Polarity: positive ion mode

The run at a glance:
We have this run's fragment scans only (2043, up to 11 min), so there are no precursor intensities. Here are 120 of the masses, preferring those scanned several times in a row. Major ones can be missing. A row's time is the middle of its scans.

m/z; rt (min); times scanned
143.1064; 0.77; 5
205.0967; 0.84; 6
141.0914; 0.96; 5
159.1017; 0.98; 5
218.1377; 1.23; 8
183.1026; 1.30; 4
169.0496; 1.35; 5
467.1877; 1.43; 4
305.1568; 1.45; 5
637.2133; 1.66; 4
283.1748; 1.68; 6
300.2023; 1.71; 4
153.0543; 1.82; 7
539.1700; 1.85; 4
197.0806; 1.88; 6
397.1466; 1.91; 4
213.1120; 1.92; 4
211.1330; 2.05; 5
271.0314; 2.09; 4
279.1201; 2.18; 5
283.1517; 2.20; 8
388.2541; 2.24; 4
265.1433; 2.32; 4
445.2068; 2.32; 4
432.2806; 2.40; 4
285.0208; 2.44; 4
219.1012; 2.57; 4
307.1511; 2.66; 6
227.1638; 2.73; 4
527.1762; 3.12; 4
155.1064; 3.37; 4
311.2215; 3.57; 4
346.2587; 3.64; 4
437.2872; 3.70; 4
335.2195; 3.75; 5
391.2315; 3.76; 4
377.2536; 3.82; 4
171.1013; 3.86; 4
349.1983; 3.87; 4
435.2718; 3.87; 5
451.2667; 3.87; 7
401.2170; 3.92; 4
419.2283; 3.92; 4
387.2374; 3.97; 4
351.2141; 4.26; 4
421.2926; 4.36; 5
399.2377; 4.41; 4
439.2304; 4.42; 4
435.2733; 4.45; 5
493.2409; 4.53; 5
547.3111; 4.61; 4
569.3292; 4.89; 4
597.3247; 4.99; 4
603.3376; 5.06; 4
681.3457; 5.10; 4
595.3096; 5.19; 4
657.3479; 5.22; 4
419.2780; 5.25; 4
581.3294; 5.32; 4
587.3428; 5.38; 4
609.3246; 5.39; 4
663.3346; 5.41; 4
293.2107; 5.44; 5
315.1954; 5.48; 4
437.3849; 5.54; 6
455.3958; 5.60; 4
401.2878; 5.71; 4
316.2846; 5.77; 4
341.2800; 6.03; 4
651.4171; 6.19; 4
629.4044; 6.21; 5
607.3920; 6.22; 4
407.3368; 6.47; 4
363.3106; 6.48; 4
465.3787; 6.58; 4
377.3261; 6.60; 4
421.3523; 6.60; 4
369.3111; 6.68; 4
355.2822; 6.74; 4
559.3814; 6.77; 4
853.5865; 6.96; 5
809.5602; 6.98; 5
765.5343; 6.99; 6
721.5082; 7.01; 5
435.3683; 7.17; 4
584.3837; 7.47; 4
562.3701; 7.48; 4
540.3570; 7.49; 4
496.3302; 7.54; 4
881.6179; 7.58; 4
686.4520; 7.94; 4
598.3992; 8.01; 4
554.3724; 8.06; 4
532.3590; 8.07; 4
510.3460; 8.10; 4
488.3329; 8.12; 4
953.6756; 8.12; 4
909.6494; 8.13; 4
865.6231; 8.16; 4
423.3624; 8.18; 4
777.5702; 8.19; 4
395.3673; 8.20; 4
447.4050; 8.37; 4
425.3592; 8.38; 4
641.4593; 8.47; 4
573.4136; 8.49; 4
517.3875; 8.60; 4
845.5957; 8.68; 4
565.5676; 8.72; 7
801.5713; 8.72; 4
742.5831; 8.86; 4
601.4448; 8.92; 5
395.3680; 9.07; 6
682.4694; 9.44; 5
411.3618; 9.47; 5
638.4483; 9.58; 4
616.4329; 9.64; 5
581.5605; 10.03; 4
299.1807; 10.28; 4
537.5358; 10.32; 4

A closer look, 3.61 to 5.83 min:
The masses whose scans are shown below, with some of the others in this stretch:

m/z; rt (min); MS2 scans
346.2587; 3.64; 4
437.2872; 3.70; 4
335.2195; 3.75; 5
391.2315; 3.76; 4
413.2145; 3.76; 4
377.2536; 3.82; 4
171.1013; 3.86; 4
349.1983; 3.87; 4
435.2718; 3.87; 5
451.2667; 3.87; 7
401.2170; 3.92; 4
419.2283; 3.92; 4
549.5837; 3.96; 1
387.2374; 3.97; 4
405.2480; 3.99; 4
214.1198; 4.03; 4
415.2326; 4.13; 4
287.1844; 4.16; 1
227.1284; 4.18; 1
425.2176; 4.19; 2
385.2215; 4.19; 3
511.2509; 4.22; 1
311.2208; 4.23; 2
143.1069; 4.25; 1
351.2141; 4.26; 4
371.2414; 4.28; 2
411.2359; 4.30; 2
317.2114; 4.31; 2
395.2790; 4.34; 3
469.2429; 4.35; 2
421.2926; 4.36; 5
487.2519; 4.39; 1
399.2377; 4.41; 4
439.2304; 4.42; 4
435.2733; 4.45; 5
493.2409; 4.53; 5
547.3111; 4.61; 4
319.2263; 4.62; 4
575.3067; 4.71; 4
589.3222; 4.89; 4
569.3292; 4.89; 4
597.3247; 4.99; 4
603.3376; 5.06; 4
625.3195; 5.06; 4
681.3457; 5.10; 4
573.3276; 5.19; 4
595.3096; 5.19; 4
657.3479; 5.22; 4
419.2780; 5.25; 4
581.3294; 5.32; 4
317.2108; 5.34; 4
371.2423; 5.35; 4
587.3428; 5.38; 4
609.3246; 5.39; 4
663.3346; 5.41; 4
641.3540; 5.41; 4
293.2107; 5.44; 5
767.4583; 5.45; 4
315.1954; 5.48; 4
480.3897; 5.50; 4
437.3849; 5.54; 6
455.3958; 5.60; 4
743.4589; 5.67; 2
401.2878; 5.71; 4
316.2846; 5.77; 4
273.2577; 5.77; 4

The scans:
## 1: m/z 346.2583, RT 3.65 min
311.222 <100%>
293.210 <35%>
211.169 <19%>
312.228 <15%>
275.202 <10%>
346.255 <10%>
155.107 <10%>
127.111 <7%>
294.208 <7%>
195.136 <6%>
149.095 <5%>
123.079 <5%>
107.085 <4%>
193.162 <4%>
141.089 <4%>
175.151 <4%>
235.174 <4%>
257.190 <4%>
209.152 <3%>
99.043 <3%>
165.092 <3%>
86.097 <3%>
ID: Ion C18H36NO5+, likely [M+NH4]+ of C18H32O5; structure open.
Peak formulas, by exact mass:
107.085: C8H11+
127.111: C8H15O+
149.095: C10H13O+
155.107: C9H15O2+
211.169: C13H23O2+
293.210: C18H29O3+ loss of 2 H2O + NH3
311.222: C18H31O4+ loss of H2O + NH3
346.255: C18H36NO5+ precursor

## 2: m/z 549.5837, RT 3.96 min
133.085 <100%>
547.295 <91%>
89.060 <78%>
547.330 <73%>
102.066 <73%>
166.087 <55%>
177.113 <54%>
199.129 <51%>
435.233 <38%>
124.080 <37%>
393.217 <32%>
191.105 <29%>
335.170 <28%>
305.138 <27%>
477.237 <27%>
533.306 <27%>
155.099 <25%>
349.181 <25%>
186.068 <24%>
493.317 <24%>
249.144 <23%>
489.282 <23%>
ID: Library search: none. No confident formula. Small ions: 102.066 C3H8N3O+, 89.060 C4H9O2+.

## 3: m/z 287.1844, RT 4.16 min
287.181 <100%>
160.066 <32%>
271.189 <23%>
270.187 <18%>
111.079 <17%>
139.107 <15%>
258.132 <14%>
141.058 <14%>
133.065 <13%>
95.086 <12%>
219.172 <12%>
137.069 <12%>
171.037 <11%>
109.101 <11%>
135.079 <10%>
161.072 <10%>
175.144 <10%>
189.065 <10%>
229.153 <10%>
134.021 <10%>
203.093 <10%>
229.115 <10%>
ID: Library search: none. No confident formula. Small ions: 109.101 C8H13+, 95.086 C7H11+.

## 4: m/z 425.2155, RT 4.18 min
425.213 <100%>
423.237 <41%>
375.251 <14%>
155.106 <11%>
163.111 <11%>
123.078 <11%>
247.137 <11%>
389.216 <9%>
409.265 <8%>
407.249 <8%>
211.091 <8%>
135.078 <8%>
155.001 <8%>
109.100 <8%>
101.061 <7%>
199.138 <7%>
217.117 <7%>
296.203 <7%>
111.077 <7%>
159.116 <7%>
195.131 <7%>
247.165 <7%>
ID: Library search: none. No confident formula. Small ions: 159.116 C12H15+, 155.106 C9H15O2+.

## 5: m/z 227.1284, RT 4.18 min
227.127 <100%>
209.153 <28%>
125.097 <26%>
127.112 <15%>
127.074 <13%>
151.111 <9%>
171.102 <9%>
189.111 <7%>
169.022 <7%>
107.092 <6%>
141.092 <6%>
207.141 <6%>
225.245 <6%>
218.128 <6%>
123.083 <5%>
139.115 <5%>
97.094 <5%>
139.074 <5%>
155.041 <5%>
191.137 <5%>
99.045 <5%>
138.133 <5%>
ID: Tentative composition C12H19O4+. This scan alone may not settle the call.

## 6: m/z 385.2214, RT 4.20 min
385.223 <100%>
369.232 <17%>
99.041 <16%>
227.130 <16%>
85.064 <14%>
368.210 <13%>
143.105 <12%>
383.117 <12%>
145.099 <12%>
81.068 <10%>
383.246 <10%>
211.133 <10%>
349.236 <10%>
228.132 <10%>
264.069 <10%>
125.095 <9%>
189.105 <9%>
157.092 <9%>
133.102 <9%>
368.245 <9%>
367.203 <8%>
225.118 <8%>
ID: Tentative composition C20H33O7+. This scan alone may not settle the call.

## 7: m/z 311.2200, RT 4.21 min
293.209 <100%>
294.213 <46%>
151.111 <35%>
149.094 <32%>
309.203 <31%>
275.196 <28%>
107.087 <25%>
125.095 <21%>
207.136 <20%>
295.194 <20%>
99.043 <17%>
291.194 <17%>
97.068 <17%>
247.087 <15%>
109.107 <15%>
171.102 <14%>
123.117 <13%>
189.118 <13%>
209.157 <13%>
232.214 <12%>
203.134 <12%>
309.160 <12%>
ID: Ion formula C18H31O4+; adduct and structure open. This scan alone may not settle the call.

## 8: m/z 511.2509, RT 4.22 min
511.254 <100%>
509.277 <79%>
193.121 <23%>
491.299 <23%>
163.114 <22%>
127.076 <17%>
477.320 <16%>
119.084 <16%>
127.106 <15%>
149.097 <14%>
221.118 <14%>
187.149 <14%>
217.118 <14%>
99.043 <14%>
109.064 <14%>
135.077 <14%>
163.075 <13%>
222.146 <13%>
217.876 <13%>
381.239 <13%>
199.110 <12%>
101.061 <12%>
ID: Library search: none. No confident formula. Small ions: 127.076 C7H11O2+.

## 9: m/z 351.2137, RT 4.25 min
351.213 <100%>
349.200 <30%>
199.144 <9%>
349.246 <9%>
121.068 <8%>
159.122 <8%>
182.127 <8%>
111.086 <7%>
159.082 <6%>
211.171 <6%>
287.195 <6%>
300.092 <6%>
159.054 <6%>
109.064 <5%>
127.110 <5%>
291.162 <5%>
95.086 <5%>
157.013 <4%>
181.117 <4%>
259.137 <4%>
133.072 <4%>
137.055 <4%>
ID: Tentative composition C18H32NaO5+. This scan alone may not settle the call.

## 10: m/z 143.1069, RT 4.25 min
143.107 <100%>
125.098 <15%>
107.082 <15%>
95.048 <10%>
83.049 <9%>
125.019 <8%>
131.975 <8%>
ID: Ion formula C8H15O2+; adduct and structure open. This scan alone may not settle the call.

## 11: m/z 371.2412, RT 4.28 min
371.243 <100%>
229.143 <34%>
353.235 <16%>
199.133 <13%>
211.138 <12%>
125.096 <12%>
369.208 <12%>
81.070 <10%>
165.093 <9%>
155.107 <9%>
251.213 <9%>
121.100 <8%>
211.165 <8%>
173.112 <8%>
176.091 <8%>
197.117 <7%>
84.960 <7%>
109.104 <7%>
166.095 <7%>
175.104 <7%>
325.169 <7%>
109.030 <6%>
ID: Tentative composition C20H35O6+. This scan alone may not settle the call.

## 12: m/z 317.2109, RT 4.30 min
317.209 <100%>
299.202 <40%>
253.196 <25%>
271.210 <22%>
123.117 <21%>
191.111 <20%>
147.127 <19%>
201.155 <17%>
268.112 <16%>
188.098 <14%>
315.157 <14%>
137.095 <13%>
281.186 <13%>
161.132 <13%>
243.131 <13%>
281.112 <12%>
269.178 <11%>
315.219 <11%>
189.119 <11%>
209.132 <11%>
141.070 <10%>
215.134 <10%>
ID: Ion formula C20H29O3+; adduct and structure open.

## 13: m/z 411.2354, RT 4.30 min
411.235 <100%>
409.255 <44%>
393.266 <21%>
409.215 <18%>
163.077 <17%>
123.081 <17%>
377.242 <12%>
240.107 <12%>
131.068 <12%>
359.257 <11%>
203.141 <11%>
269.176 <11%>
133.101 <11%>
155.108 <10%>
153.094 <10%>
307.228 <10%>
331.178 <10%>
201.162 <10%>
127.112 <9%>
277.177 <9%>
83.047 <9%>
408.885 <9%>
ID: Tentative composition C22H35O7+. This scan alone may not settle the call.

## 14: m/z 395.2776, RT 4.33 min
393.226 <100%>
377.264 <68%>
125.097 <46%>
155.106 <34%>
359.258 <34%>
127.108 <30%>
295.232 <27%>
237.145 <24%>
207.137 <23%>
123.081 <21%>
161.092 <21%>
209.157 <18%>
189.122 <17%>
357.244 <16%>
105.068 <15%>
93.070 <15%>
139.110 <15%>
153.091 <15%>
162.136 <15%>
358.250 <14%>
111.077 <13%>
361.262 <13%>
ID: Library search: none. No confident formula. Small ions: 155.106 C9H15O2+, 153.091 C9H13O2+, 125.097 C8H13O+, 123.081 C8H11O+, 93.070 C7H9+.

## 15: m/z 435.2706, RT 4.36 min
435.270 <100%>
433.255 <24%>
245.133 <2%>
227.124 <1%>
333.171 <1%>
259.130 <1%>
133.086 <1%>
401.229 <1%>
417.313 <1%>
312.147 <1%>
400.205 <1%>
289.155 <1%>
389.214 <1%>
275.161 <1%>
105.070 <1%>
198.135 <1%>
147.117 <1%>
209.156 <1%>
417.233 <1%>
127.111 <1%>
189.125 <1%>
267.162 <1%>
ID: Tentative composition C23H40NaO6+. This scan alone may not settle the call.

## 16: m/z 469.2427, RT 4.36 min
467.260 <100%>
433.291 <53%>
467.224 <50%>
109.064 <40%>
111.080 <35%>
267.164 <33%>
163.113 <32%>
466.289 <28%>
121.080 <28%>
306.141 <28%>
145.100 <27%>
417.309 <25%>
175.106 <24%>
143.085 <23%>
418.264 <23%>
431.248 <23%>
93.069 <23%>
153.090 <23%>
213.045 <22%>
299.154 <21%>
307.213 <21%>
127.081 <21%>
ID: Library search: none. No confident formula. Small ions: 145.100 C11H13+, 143.085 C11H11+, 93.069 C7H9+.

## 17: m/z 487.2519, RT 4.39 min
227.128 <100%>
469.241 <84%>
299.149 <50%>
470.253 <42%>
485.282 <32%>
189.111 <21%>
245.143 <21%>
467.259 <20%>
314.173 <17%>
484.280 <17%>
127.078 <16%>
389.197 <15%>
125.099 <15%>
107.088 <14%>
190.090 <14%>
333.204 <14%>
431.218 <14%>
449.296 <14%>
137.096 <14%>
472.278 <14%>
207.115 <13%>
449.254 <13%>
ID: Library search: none. Formula candidates: C26H33F2N4O3+, score 0.17. Precursor loses H2O to 469.241. Small ions: 137.096 C9H13O+.

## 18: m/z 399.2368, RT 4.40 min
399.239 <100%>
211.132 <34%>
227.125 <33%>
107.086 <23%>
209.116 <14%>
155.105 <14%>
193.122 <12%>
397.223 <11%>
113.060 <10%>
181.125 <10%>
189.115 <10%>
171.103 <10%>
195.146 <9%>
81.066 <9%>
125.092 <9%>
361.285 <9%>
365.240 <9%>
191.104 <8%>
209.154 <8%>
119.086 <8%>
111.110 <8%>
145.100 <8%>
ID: Tentative composition C21H35O7+.

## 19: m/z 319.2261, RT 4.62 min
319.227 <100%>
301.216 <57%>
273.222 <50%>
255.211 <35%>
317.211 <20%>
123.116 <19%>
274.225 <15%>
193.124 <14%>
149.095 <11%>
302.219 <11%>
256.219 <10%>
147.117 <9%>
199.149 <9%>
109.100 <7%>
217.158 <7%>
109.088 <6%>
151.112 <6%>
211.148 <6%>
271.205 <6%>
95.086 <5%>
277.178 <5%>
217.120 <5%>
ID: Ion formula C20H31O3+; adduct and structure open.
Peak formulas, by exact mass:
95.086: C7H11+
109.100: C8H13+
123.116: C9H15+
147.117: C11H15+
149.095: C10H13O+
151.112: C10H15O+
217.158: C15H21O+
255.211: C19H27+ loss of CH2O2 + H2O
256.219: C19H28+•
271.205: C19H27O+ loss of CH4O2
273.222: C19H29O+ loss of CH2O2
301.216: C20H29O2+ loss of H2O
319.227: C20H31O3+ precursor

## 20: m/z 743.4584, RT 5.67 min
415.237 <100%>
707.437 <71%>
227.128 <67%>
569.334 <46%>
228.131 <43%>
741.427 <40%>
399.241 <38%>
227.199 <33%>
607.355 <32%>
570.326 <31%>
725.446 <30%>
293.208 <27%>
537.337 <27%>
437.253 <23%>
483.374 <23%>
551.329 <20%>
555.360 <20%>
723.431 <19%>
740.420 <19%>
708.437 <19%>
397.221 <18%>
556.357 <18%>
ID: Level 4: C39H57F3N8O3 | [M+H]+.
Peak formulas, by exact mass:
227.128: C13H15N4+
227.199: C14H27O2+
707.437: C39H54F3N8O+ loss of 2 H2O
725.446: C39H56F3N8O2+ loss of H2O

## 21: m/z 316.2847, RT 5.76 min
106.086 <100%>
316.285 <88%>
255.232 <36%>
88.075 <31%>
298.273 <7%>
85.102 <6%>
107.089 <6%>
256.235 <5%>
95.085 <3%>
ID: Likely N,N-bis(2-hydroxyethyl)tetradecanamide, CCCCCCCCCCCCCC(=O)N(CCO)CCO or a close isomer (C18H37NO3, [M+H]+).
Peak formulas, by exact mass:
85.102: C6H13+
88.075: C4H10NO+
106.086: C4H12NO2+
255.232: C16H31O2+ loss of C2H7NO
298.273: C18H36NO2+ loss of H2O
316.285: C18H38NO3+ precursor

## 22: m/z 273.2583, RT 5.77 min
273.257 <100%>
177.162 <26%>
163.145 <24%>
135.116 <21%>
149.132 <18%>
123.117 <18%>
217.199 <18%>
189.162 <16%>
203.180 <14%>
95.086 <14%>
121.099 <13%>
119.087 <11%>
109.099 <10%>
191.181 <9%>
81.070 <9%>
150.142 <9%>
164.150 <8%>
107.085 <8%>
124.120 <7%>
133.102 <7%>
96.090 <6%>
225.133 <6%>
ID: Ion formula C20H33+; adduct and structure open.

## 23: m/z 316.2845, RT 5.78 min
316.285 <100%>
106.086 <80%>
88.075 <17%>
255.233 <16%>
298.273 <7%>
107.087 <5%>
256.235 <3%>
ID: Ion C18H38NO3+, likely [M+H]+ of C18H37NO3; structure open. This scan alone may not settle the call.
Chance of each structure for C18H37NO3 [M+H]+:
N,N-bis(2-hydroxyethyl)tetradecanamide, CCCCCCCCCCCCCC(=O)N(CCO)CCO, p=0.25
other, p=0.75
Peak formulas, by exact mass:
88.075: C4H10NO+
106.086: C4H12NO2+
298.273: C18H36NO2+ loss of H2O
316.285: C18H38NO3+ precursor

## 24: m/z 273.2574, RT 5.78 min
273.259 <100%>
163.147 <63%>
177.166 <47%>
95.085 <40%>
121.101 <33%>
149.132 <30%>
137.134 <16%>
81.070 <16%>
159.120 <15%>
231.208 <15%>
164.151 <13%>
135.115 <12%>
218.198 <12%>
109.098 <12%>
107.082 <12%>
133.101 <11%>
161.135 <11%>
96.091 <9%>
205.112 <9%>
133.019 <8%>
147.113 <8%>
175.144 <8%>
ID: Ion formula C20H33+; adduct and structure open.

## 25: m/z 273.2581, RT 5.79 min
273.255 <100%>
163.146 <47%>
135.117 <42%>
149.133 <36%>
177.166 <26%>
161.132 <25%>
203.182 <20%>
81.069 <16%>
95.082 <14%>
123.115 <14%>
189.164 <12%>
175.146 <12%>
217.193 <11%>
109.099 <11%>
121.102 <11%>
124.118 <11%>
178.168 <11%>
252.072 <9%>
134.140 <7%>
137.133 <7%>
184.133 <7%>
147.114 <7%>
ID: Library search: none. No confident formula. Small ions: 161.132 C12H17+, 149.133 C11H17+, 137.133 C10H17+, 135.117 C10H15+, 81.069 C6H9+.

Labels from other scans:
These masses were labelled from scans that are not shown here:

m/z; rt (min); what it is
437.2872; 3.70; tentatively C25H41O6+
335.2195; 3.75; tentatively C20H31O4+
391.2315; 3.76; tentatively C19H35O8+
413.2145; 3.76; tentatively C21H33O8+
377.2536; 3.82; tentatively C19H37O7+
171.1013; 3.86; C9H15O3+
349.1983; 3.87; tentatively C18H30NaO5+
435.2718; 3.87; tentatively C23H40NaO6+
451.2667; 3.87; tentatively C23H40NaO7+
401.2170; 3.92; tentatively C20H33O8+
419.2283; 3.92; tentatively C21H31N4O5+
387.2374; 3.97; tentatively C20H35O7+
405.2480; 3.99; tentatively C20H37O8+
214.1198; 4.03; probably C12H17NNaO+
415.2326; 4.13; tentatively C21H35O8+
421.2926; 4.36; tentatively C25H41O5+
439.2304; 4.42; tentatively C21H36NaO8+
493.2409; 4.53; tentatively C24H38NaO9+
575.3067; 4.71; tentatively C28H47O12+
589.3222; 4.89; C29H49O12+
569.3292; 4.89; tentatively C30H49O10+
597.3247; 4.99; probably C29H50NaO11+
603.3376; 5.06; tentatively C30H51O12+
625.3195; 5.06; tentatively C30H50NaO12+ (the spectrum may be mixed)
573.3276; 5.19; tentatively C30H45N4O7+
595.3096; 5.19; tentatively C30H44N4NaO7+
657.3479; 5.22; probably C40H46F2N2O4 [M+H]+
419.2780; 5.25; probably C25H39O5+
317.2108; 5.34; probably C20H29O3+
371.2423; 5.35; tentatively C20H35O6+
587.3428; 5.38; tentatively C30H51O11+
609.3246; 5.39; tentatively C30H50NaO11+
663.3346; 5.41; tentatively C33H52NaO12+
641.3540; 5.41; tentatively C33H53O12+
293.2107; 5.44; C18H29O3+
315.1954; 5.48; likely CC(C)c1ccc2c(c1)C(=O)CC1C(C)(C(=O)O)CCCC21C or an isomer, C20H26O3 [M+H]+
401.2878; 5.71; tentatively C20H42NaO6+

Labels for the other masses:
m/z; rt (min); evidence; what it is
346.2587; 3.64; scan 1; probably C18H32O5 [M+NH4]+
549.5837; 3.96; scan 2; unknown
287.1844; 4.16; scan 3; unknown
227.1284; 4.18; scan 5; tentatively C12H19O4+
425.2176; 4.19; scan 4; unknown
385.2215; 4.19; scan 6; tentatively C20H33O7+
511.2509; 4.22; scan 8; unknown
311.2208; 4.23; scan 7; probably C18H31O4+
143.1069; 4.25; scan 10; probably C8H15O2+
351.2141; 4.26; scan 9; tentatively C18H32NaO5+
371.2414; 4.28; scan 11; tentatively C20H35O6+
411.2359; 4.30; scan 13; tentatively C22H35O7+
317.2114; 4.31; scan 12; probably C20H29O3+
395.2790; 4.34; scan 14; unknown
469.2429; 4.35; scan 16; unknown
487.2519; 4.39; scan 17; unknown
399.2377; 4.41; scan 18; tentatively C21H35O7+
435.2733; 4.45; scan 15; tentatively C23H40NaO6+
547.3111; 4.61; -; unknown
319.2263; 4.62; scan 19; C20H31O3+
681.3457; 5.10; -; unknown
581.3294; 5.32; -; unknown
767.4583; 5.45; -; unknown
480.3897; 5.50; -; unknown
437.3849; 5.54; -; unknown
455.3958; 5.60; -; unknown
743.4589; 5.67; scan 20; probably C39H57F3N8O3 [M+H]+
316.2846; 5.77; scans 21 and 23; likely N,N-bis(2-hydroxyethyl)tetradecanamide or an isomer, C18H37NO3 [M+H]+, usually a lab contaminant
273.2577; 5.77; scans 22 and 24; probably C20H33+